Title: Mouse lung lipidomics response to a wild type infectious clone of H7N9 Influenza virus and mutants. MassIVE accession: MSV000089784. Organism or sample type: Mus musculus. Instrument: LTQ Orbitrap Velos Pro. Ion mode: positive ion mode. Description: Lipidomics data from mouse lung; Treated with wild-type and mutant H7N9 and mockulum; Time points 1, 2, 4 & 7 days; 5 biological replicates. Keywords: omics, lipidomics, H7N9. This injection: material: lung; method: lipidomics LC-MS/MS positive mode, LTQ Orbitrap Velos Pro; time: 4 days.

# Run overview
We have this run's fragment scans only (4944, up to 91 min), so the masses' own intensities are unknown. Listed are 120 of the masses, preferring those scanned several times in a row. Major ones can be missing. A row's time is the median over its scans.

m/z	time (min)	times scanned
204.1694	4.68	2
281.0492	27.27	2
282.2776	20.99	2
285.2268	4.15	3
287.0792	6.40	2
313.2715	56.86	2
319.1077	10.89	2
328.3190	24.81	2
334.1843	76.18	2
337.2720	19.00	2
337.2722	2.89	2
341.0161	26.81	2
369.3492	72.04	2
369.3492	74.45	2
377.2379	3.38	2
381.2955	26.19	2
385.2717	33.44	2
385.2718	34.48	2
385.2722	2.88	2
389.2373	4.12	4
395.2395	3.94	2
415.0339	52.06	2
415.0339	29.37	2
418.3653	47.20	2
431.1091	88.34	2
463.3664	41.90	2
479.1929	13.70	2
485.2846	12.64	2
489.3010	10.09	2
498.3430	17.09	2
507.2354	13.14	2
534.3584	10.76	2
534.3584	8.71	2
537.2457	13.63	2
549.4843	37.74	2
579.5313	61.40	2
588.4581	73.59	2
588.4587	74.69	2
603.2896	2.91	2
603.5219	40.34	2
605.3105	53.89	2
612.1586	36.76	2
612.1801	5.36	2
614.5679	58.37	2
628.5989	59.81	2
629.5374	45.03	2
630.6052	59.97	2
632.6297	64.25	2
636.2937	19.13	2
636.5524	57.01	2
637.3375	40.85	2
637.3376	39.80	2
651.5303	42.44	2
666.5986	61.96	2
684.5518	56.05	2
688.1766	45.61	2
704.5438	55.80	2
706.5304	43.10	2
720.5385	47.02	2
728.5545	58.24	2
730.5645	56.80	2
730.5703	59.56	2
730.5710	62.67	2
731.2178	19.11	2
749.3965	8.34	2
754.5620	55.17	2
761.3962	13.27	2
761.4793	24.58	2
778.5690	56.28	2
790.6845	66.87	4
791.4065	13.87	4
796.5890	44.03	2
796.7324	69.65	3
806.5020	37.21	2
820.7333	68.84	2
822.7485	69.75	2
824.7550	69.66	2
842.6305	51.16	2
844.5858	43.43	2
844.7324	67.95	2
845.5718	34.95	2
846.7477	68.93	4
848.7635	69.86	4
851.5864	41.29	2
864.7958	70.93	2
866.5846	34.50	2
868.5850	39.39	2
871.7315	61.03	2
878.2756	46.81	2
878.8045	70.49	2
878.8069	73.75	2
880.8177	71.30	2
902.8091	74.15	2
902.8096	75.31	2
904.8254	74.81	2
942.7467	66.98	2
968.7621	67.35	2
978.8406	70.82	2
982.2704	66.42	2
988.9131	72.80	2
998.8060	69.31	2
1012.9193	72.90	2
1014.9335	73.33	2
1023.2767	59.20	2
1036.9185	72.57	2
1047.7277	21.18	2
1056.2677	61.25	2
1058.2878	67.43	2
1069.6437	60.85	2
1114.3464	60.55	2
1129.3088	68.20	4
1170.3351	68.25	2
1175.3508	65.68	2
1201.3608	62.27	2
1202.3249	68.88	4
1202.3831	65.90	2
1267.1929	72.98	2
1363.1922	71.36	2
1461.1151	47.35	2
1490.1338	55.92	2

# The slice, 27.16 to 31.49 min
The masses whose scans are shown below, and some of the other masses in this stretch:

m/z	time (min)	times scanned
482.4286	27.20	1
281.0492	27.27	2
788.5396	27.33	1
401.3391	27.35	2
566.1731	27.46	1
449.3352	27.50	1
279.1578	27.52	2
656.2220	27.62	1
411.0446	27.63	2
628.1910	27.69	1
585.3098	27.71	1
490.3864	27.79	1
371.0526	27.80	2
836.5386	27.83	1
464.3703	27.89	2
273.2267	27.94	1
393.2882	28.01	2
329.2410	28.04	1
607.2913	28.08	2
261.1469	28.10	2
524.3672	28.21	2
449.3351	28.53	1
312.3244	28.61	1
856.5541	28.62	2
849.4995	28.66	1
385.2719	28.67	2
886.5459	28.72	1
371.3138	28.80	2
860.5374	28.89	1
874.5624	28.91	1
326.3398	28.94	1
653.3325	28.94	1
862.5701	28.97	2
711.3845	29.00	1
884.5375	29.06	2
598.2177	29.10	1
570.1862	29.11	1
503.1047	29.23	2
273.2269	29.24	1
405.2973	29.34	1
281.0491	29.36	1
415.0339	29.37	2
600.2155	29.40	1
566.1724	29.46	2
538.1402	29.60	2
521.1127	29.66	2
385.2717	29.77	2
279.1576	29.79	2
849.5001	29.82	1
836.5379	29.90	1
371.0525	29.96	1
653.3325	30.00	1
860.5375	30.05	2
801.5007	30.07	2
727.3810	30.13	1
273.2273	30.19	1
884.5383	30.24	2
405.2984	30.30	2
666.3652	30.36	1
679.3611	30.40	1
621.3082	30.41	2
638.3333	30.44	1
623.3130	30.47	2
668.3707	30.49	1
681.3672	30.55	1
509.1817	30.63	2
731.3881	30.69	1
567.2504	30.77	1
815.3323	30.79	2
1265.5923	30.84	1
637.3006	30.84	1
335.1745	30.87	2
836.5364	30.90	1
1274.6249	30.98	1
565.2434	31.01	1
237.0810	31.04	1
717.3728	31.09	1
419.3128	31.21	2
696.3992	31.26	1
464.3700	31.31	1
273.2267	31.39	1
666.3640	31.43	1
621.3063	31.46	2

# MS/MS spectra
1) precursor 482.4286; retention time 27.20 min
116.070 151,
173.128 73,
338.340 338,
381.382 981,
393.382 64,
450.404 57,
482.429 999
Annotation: Tentative composition C28H56N3O3+. (p = 0.60).
Annotated peaks:
  m/z 116.070 C5H10NO2+
  m/z 173.128 C8H17N2O2+
  m/z 338.340 C22H44NO+
  m/z 381.382 C24H49N2O+
  m/z 393.382 C25H49N2O+ (C3H7NO2 lost)
  m/z 450.404 C27H52N3O2+ (CH4O lost)
  m/z 482.429 C28H56N3O3+ (precursor)

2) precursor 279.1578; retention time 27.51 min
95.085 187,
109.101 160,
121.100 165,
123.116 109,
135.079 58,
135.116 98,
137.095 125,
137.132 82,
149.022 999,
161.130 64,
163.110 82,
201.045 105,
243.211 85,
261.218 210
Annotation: Ion C16H23O4+, likely [M+H]+ of C16H22O4; structure open. (p = 0.99).
Annotated peaks:
  m/z 95.085 C7H11+
  m/z 109.101 C8H13+
  m/z 121.100 C9H13+
  m/z 123.116 C9H15+
  m/z 135.079 C9H11O+
  m/z 135.116 C10H15+
  m/z 137.095 C9H13O+
  m/z 137.132 C10H17+
  m/z 149.022 C8H5O3+

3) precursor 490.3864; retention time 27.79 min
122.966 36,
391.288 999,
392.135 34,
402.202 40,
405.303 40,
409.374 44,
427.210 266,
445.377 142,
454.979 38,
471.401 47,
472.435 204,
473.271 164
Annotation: Tentative composition C30H52NO4+. A better scan would help confirm this.

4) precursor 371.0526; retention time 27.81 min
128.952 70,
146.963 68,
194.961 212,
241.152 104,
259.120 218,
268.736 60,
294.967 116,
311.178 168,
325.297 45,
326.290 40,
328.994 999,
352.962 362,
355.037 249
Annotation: Likely metal adduct ion. A better scan would help confirm this. (p = 0.76)

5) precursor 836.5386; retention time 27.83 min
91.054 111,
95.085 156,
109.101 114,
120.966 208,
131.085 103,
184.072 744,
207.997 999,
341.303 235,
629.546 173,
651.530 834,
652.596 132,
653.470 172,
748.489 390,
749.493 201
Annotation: Fragments are those of a phosphatidylserine. Mass fits PS 40:6, C46H78NO10P, as [M+H]+. Only the total of carbons and double bonds is known.
Annotated peaks:
  m/z 91.054 C7H7+
  m/z 95.085 C7H11+
  m/z 109.101 C8H13+
  m/z 131.085 C10H11+
  m/z 341.303 C21H41O3+
  m/z 629.546 C41H73O4+
  m/z 653.470 C34H70O9P+
  m/z 748.489 C42H71NO8P+ (C4H8O2 lost)

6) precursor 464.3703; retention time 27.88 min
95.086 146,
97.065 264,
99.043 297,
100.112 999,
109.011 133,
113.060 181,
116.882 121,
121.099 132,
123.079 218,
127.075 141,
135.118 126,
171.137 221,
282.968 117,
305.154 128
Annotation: Composition C28H50NO4+; not identified further. (p = 0.94).
Annotated peaks:
  m/z 95.086 C7H11+
  m/z 97.065 C6H9O+
  m/z 99.043 C5H7O2+
  m/z 100.112 C6H14N+
  m/z 113.060 C6H9O2+
  m/z 123.079 C8H11O+
  m/z 127.075 C7H11O2+
  m/z 171.137 C10H19O2+

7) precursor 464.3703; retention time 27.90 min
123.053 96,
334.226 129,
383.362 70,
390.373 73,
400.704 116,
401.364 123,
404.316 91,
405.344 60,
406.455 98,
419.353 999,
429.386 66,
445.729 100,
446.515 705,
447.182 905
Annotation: Tentative composition C28H50NO4+. Some main peaks are unassigned, so the spectrum may be mixed.

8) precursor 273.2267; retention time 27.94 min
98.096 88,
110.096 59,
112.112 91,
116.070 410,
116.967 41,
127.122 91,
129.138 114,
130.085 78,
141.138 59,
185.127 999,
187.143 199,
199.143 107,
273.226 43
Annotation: Ion C13H29N4O2+, likely [M+H]+ of C13H28N4O2; structure open. (p = 0.70).
Annotated peaks:
  m/z 98.096 C6H12N+
  m/z 110.096 C7H12N+
  m/z 112.112 C7H14N+
  m/z 116.070 C5H10NO2+
  m/z 127.122 C7H15N2+
  m/z 129.138 C7H17N2+
  m/z 130.085 C6H12NO2+
  m/z 141.138 C8H17N2+
  m/z 185.127 C9H17N2O2+ (C4H12N2 lost)
  m/z 187.143 C9H19N2O2+ (C4H10N2 lost)
  m/z 199.143 C10H19N2O2+ (C3H10N2 lost)
  m/z 273.226 C13H29N4O2+ (precursor)

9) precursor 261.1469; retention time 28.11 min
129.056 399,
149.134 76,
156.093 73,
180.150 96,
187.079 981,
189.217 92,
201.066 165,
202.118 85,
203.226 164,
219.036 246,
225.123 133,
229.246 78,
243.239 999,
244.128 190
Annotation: Tentative composition C16H21O3+. Another ion of the same compound would help confirm this. Some main peaks are unassigned, so the spectrum may be mixed.

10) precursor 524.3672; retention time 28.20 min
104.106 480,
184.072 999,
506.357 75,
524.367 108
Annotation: Lipid: LPC 18:0 (C26H54NO7P, [M+H]+).
Annotated peaks:
  m/z 104.106 C5H14NO+
  m/z 184.072 C5H15NO4P+
  m/z 506.357 C26H53NO6P+ (H2O lost)
  m/z 524.367 C26H55NO7P+ (precursor)

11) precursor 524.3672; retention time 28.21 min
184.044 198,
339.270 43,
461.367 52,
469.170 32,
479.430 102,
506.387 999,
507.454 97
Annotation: Composition C26H55NO7P+; not identified further. Some main peaks are unassigned, so the spectrum may be mixed.

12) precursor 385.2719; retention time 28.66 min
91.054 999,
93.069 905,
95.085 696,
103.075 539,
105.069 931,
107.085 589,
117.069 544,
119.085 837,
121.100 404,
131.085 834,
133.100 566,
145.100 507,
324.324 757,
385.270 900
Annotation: Composition C25H37O3+; not identified further. (p = 1.00).
Annotated peaks:
  m/z 91.054 C7H7+
  m/z 93.069 C7H9+
  m/z 95.085 C7H11+
  m/z 103.075 C5H11O2+
  m/z 105.069 C8H9+
  m/z 107.085 C8H11+
  m/z 117.069 C9H9+
  m/z 119.085 C9H11+
  m/z 121.100 C9H13+
  m/z 131.085 C10H11+
  m/z 133.100 C10H13+
  m/z 145.100 C11H13+
  m/z 385.270 C25H37O3+ (precursor)

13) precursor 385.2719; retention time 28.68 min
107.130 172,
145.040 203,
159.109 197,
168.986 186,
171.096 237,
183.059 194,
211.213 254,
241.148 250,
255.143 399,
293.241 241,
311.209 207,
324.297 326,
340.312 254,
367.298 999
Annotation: Composition C25H37O3+; not identified further. A better scan would help confirm this. Some main peaks are unassigned, so the spectrum may be mixed.

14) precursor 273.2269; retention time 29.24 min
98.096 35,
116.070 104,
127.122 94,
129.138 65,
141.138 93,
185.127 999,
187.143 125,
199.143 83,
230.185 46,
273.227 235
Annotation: Ion C13H29N4O2+, likely [M+H]+ of C13H28N4O2; structure open. (p = 0.70).
Annotated peaks:
  m/z 116.070 C5H10NO2+
  m/z 127.122 C7H15N2+
  m/z 129.138 C7H17N2+
  m/z 141.138 C8H17N2+
  m/z 185.127 C9H17N2O2+ (C4H12N2 lost)
  m/z 187.143 C9H19N2O2+ (C4H10N2 lost)
  m/z 199.143 C10H19N2O2+ (C3H10N2 lost)
  m/z 230.185 C11H24N3O2+ (C2H5N lost)
  m/z 273.227 C13H29N4O2+ (precursor)

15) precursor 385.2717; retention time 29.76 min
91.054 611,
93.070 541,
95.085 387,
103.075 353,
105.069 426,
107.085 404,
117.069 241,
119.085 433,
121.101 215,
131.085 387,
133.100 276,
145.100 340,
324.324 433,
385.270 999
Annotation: Composition C25H37O3+; not identified further. (p = 1.00).
Annotated peaks:
  m/z 91.054 C7H7+
  m/z 93.070 C7H9+
  m/z 95.085 C7H11+
  m/z 103.075 C5H11O2+
  m/z 105.069 C8H9+
  m/z 107.085 C8H11+
  m/z 117.069 C9H9+
  m/z 119.085 C9H11+
  m/z 121.101 C9H13+
  m/z 131.085 C10H11+
  m/z 133.100 C10H13+
  m/z 145.100 C11H13+
  m/z 385.270 C25H37O3+ (precursor)

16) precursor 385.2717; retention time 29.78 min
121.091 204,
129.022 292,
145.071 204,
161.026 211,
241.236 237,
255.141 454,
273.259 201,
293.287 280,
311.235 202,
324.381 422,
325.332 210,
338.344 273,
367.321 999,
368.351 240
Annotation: Composition C25H37O3+; not identified further. A better scan would help confirm this. Some main peaks are unassigned, so the spectrum may be mixed.

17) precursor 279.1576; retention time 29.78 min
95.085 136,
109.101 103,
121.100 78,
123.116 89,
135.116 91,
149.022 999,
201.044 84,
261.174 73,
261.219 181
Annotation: Ion C16H23O4+, likely [M+H]+ of C16H22O4; structure open. (p = 0.99). Likely class: Benzene and substituted derivatives.
Annotated peaks:
  m/z 95.085 C7H11+
  m/z 109.101 C8H13+
  m/z 121.100 C9H13+
  m/z 123.116 C9H15+
  m/z 135.116 C10H15+
  m/z 149.022 C8H5O3+

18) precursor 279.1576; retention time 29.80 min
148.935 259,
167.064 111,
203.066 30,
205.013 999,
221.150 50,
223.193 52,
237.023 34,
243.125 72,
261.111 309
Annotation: Composition C16H23O4+; not identified further. A better scan would help confirm this. Some main peaks are unassigned, so the spectrum may be mixed.

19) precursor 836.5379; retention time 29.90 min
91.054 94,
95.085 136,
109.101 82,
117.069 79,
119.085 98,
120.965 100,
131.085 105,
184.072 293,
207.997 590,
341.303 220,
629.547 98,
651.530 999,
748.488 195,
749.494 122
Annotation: phosphatidylserine; PS 40:6; C46H78NO10P; [M+H]+. Sum composition; the individual chains are not resolved.
Annotated peaks:
  m/z 91.054 C7H7+
  m/z 95.085 C7H11+
  m/z 109.101 C8H13+
  m/z 117.069 C9H9+
  m/z 119.085 C9H11+
  m/z 131.085 C10H11+
  m/z 341.303 C21H41O3+
  m/z 629.547 C41H73O4+
  m/z 748.488 C42H71NO8P+ (C4H8O2 lost)

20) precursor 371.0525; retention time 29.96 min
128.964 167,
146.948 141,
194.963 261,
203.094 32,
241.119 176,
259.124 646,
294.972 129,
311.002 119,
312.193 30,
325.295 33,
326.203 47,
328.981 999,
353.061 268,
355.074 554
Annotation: Likely metal adduct ion. A better scan would help confirm this. (p = 0.74)

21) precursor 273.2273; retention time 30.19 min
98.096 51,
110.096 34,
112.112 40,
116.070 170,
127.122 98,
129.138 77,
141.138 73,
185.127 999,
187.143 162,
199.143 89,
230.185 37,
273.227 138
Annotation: Ion C13H29N4O2+, likely [M+H]+ of C13H28N4O2; structure open. (p = 0.70).
Annotated peaks:
  m/z 98.096 C6H12N+
  m/z 116.070 C5H10NO2+
  m/z 127.122 C7H15N2+
  m/z 129.138 C7H17N2+
  m/z 141.138 C8H17N2+
  m/z 185.127 C9H17N2O2+ (C4H12N2 lost)
  m/z 187.143 C9H19N2O2+ (C4H10N2 lost)
  m/z 199.143 C10H19N2O2+ (C3H10N2 lost)
  m/z 273.227 C13H29N4O2+ (precursor)

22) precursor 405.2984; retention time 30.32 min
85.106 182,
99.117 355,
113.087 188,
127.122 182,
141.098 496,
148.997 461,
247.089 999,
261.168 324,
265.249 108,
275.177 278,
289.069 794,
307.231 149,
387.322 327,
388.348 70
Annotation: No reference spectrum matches. No formula scored well. Small ions: 127.122 C7H15N2+, 99.117 C7H15+.

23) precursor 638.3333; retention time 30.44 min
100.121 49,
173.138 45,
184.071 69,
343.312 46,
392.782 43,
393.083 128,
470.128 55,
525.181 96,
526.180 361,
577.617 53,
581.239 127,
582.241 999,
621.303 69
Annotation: Tentative composition C33H54NO7P2+. Another ion of the same compound would help confirm this. Some main peaks are unassigned, so the spectrum may be mixed.

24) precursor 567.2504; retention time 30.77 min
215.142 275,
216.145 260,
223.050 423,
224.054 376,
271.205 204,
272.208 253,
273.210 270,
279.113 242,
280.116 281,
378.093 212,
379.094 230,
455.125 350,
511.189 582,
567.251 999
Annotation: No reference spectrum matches. No formula scored well. Precursor loses C4H8 to 511.189.

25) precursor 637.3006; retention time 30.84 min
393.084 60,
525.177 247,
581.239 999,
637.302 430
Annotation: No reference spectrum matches. Ranked ion formulas (unconfirmed): C29H49O15+ 0.42. Precursor loses C4H8 to 581.239.

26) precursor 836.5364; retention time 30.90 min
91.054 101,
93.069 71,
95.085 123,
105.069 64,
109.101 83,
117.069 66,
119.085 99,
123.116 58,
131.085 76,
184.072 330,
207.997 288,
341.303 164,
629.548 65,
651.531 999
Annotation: [M+H]+ of PS 40:6, C46H78NO10P (rule-based lipid annotation). Only the total of carbons and double bonds is known.
Annotated peaks:
  m/z 91.054 C7H7+
  m/z 93.069 C7H9+
  m/z 95.085 C7H11+
  m/z 105.069 C8H9+
  m/z 109.101 C8H13+
  m/z 117.069 C9H9+
  m/z 119.085 C9H11+
  m/z 123.116 C9H15+
  m/z 131.085 C10H11+
  m/z 341.303 C21H41O3+
  m/z 629.548 C41H73O4+

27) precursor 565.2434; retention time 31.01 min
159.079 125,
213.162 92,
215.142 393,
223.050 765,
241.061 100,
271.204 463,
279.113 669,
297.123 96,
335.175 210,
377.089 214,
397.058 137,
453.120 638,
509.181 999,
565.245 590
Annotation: Tentative composition C29H43O7P2+. (p = 0.58).
Annotated peaks:
  m/z 159.079 C11H11O+
  m/z 213.162 C16H21+
  m/z 215.142 C15H19O+
  m/z 223.050 C11H12O3P+
  m/z 241.061 C11H14O4P+
  m/z 271.204 C19H27O+
  m/z 279.113 C15H20O3P+
  m/z 297.123 C15H22O4P+
  m/z 335.175 C19H28O3P+
  m/z 377.089 C15H23O7P2+
  m/z 397.058 C17H19O7P2+
  m/z 453.120 C21H27O7P2+
  m/z 509.181 C25H35O7P2+ (C4H8 lost)
  m/z 565.245 C29H43O7P2+ (precursor)

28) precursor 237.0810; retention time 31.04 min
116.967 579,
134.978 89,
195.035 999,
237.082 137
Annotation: Likely inorganic or metal-containing ion. (p = 0.93)

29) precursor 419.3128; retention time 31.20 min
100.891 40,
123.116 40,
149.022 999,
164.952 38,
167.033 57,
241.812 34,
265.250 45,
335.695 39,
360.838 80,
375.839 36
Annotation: Ion C26H43O4+, likely [M+H]+ of C26H42O4; structure open. (p = 0.93). Likely class: Benzene and substituted derivatives.
Annotated peaks:
  m/z 149.022 C8H5O3+
  m/z 167.033 C8H7O4+
Structure candidates for C26H42O4 [M+H]+, most likely first:
  Diisononyl phthalate, CC(C)CCCCCCOC(=O)c1ccccc1C(=O)OCCCCCCC(C)C: 0.29
  Dinonyl phthalate, CCCCCCCCCOC(=O)c1ccccc1C(=O)OCCCCCCCCC: 0.06
  CCCCC(C)COC(=O)c1ccccc1C(=O)OCCC(C)CC(C)CCCC: 0.06
  Octyl decyl phthalate, CCCCCCCCCCOC(=O)c1ccccc1C(=O)OCCCCCCCC: 0.05
  something else: 0.54

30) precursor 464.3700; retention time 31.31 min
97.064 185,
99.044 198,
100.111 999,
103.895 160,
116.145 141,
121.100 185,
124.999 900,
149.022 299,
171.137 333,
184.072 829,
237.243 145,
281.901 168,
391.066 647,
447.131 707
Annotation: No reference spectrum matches. No formula scored well. Small ions: 121.100 C9H13+, 100.111 C6H14N+, 99.044 C5H7O2+.

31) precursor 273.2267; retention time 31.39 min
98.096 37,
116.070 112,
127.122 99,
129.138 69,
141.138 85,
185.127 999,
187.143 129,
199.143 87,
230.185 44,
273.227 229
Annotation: Ion C13H29N4O2+, likely [M+H]+ of C13H28N4O2; structure open. (p = 0.70).
Annotated peaks:
  m/z 116.070 C5H10NO2+
  m/z 127.122 C7H15N2+
  m/z 129.138 C7H17N2+
  m/z 141.138 C8H17N2+
  m/z 185.127 C9H17N2O2+ (C4H12N2 lost)
  m/z 187.143 C9H19N2O2+ (C4H10N2 lost)
  m/z 199.143 C10H19N2O2+ (C3H10N2 lost)
  m/z 230.185 C11H24N3O2+ (C2H5N lost)
  m/z 273.227 C13H29N4O2+ (precursor)

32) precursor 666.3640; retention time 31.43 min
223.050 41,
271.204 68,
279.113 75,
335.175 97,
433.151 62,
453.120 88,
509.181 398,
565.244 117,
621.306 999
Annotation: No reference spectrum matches. Ranked ion formulas (unconfirmed): C35H58NO7P2+ 0.38. Precursor loses C2H7N to 621.306.

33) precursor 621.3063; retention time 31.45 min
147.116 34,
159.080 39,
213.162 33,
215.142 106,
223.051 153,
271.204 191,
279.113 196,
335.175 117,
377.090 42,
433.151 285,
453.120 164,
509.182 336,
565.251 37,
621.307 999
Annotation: Ion C33H51O7P2+, likely [M+H]+ of C33H50O7P2; structure open. (p = 0.96). Likely class: Benzene and substituted derivatives.
Annotated peaks:
  m/z 147.116 C11H15+
  m/z 159.080 C11H11O+
  m/z 213.162 C16H21+
  m/z 215.142 C15H19O+
  m/z 223.051 C11H12O3P+
  m/z 271.204 C19H27O+
  m/z 279.113 C15H20O3P+
  m/z 335.175 C19H28O3P+
  m/z 377.090 C15H23O7P2+
  m/z 433.151 C19H31O7P2+
  m/z 453.120 C21H27O7P2+
  m/z 509.182 C25H35O7P2+
  m/z 621.307 C33H51O7P2+ (precursor)

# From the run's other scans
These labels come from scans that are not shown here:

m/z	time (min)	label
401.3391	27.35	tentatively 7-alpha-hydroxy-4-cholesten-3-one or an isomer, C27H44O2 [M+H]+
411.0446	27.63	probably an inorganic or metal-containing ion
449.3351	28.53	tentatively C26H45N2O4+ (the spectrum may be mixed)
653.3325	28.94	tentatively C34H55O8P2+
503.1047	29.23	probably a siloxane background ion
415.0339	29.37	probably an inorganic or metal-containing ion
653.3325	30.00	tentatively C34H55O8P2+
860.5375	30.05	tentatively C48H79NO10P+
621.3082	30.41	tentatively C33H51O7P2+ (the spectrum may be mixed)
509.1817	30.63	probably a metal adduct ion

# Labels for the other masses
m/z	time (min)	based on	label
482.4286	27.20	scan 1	tentatively C28H56N3O3+
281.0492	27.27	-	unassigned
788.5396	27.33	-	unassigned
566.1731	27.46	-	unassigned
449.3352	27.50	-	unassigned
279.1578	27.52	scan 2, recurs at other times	probably C16H22O4 [M+H]+ (perhaps background, or a peak's tail)
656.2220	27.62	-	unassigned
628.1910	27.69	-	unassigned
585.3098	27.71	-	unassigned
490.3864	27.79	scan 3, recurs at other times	tentatively C30H52NO4+ (perhaps background, or a peak's tail)
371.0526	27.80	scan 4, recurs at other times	probably a metal adduct ion (perhaps background, or a peak's tail)
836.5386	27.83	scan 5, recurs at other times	PS 40:6, C46H78NO10P [M+H]+ (perhaps background, or a peak's tail)
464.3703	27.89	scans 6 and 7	C28H50NO4+
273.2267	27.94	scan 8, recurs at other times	probably C13H28N4O2 [M+H]+ (perhaps background, or a peak's tail)
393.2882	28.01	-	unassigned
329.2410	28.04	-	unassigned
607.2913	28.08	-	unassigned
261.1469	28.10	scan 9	tentatively C16H21O3+ (the spectrum may be mixed)
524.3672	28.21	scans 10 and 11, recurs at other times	LPC 18:0, C26H54NO7P [M+H]+ (perhaps background, or a peak's tail)
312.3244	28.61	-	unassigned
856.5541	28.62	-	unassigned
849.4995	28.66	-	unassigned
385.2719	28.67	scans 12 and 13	C25H37O3+
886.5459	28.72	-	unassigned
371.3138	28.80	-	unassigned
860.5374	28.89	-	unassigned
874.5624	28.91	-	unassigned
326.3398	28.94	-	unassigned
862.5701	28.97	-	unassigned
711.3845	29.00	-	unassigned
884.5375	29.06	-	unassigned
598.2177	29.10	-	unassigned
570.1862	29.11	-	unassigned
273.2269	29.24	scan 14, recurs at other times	probably C13H28N4O2 [M+H]+ (perhaps background, or a peak's tail)
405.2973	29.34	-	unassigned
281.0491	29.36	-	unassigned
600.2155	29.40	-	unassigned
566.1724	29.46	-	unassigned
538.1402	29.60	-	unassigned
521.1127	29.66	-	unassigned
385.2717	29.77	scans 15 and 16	C25H37O3+
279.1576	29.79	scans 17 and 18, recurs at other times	probably C16H22O4 [M+H]+ (perhaps background, or a peak's tail)
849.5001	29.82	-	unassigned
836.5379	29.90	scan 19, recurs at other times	PS 40:6, C46H78NO10P [M+H]+ (perhaps background, or a peak's tail)
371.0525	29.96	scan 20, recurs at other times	probably a metal adduct ion (perhaps background, or a peak's tail)
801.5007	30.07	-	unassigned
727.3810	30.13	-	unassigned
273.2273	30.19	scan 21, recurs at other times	probably C13H28N4O2 [M+H]+ (perhaps background, or a peak's tail)
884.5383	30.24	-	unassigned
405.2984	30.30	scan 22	unassigned
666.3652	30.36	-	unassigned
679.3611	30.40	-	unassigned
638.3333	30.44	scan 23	tentatively C33H54NO7P2+ (the spectrum may be mixed)
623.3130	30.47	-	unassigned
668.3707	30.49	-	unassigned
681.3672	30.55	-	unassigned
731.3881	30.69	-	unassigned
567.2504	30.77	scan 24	unassigned
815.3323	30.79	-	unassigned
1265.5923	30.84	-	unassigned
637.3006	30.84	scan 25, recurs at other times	unassigned (perhaps background, or a peak's tail)
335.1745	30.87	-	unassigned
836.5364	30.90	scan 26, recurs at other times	PS 40:6, C46H78NO10P [M+H]+ (perhaps background, or a peak's tail)
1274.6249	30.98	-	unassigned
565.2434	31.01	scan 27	tentatively C29H43O7P2+
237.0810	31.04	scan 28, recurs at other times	probably an inorganic or metal-containing ion (perhaps background, or a peak's tail)
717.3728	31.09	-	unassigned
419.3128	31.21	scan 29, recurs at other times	probably C26H42O4 [M+H]+ (perhaps background, or a peak's tail)
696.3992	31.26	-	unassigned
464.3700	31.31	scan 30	unassigned
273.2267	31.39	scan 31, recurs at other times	probably C13H28N4O2 [M+H]+ (perhaps background, or a peak's tail)
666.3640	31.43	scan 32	unassigned
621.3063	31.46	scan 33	probably C33H50O7P2 [M+H]+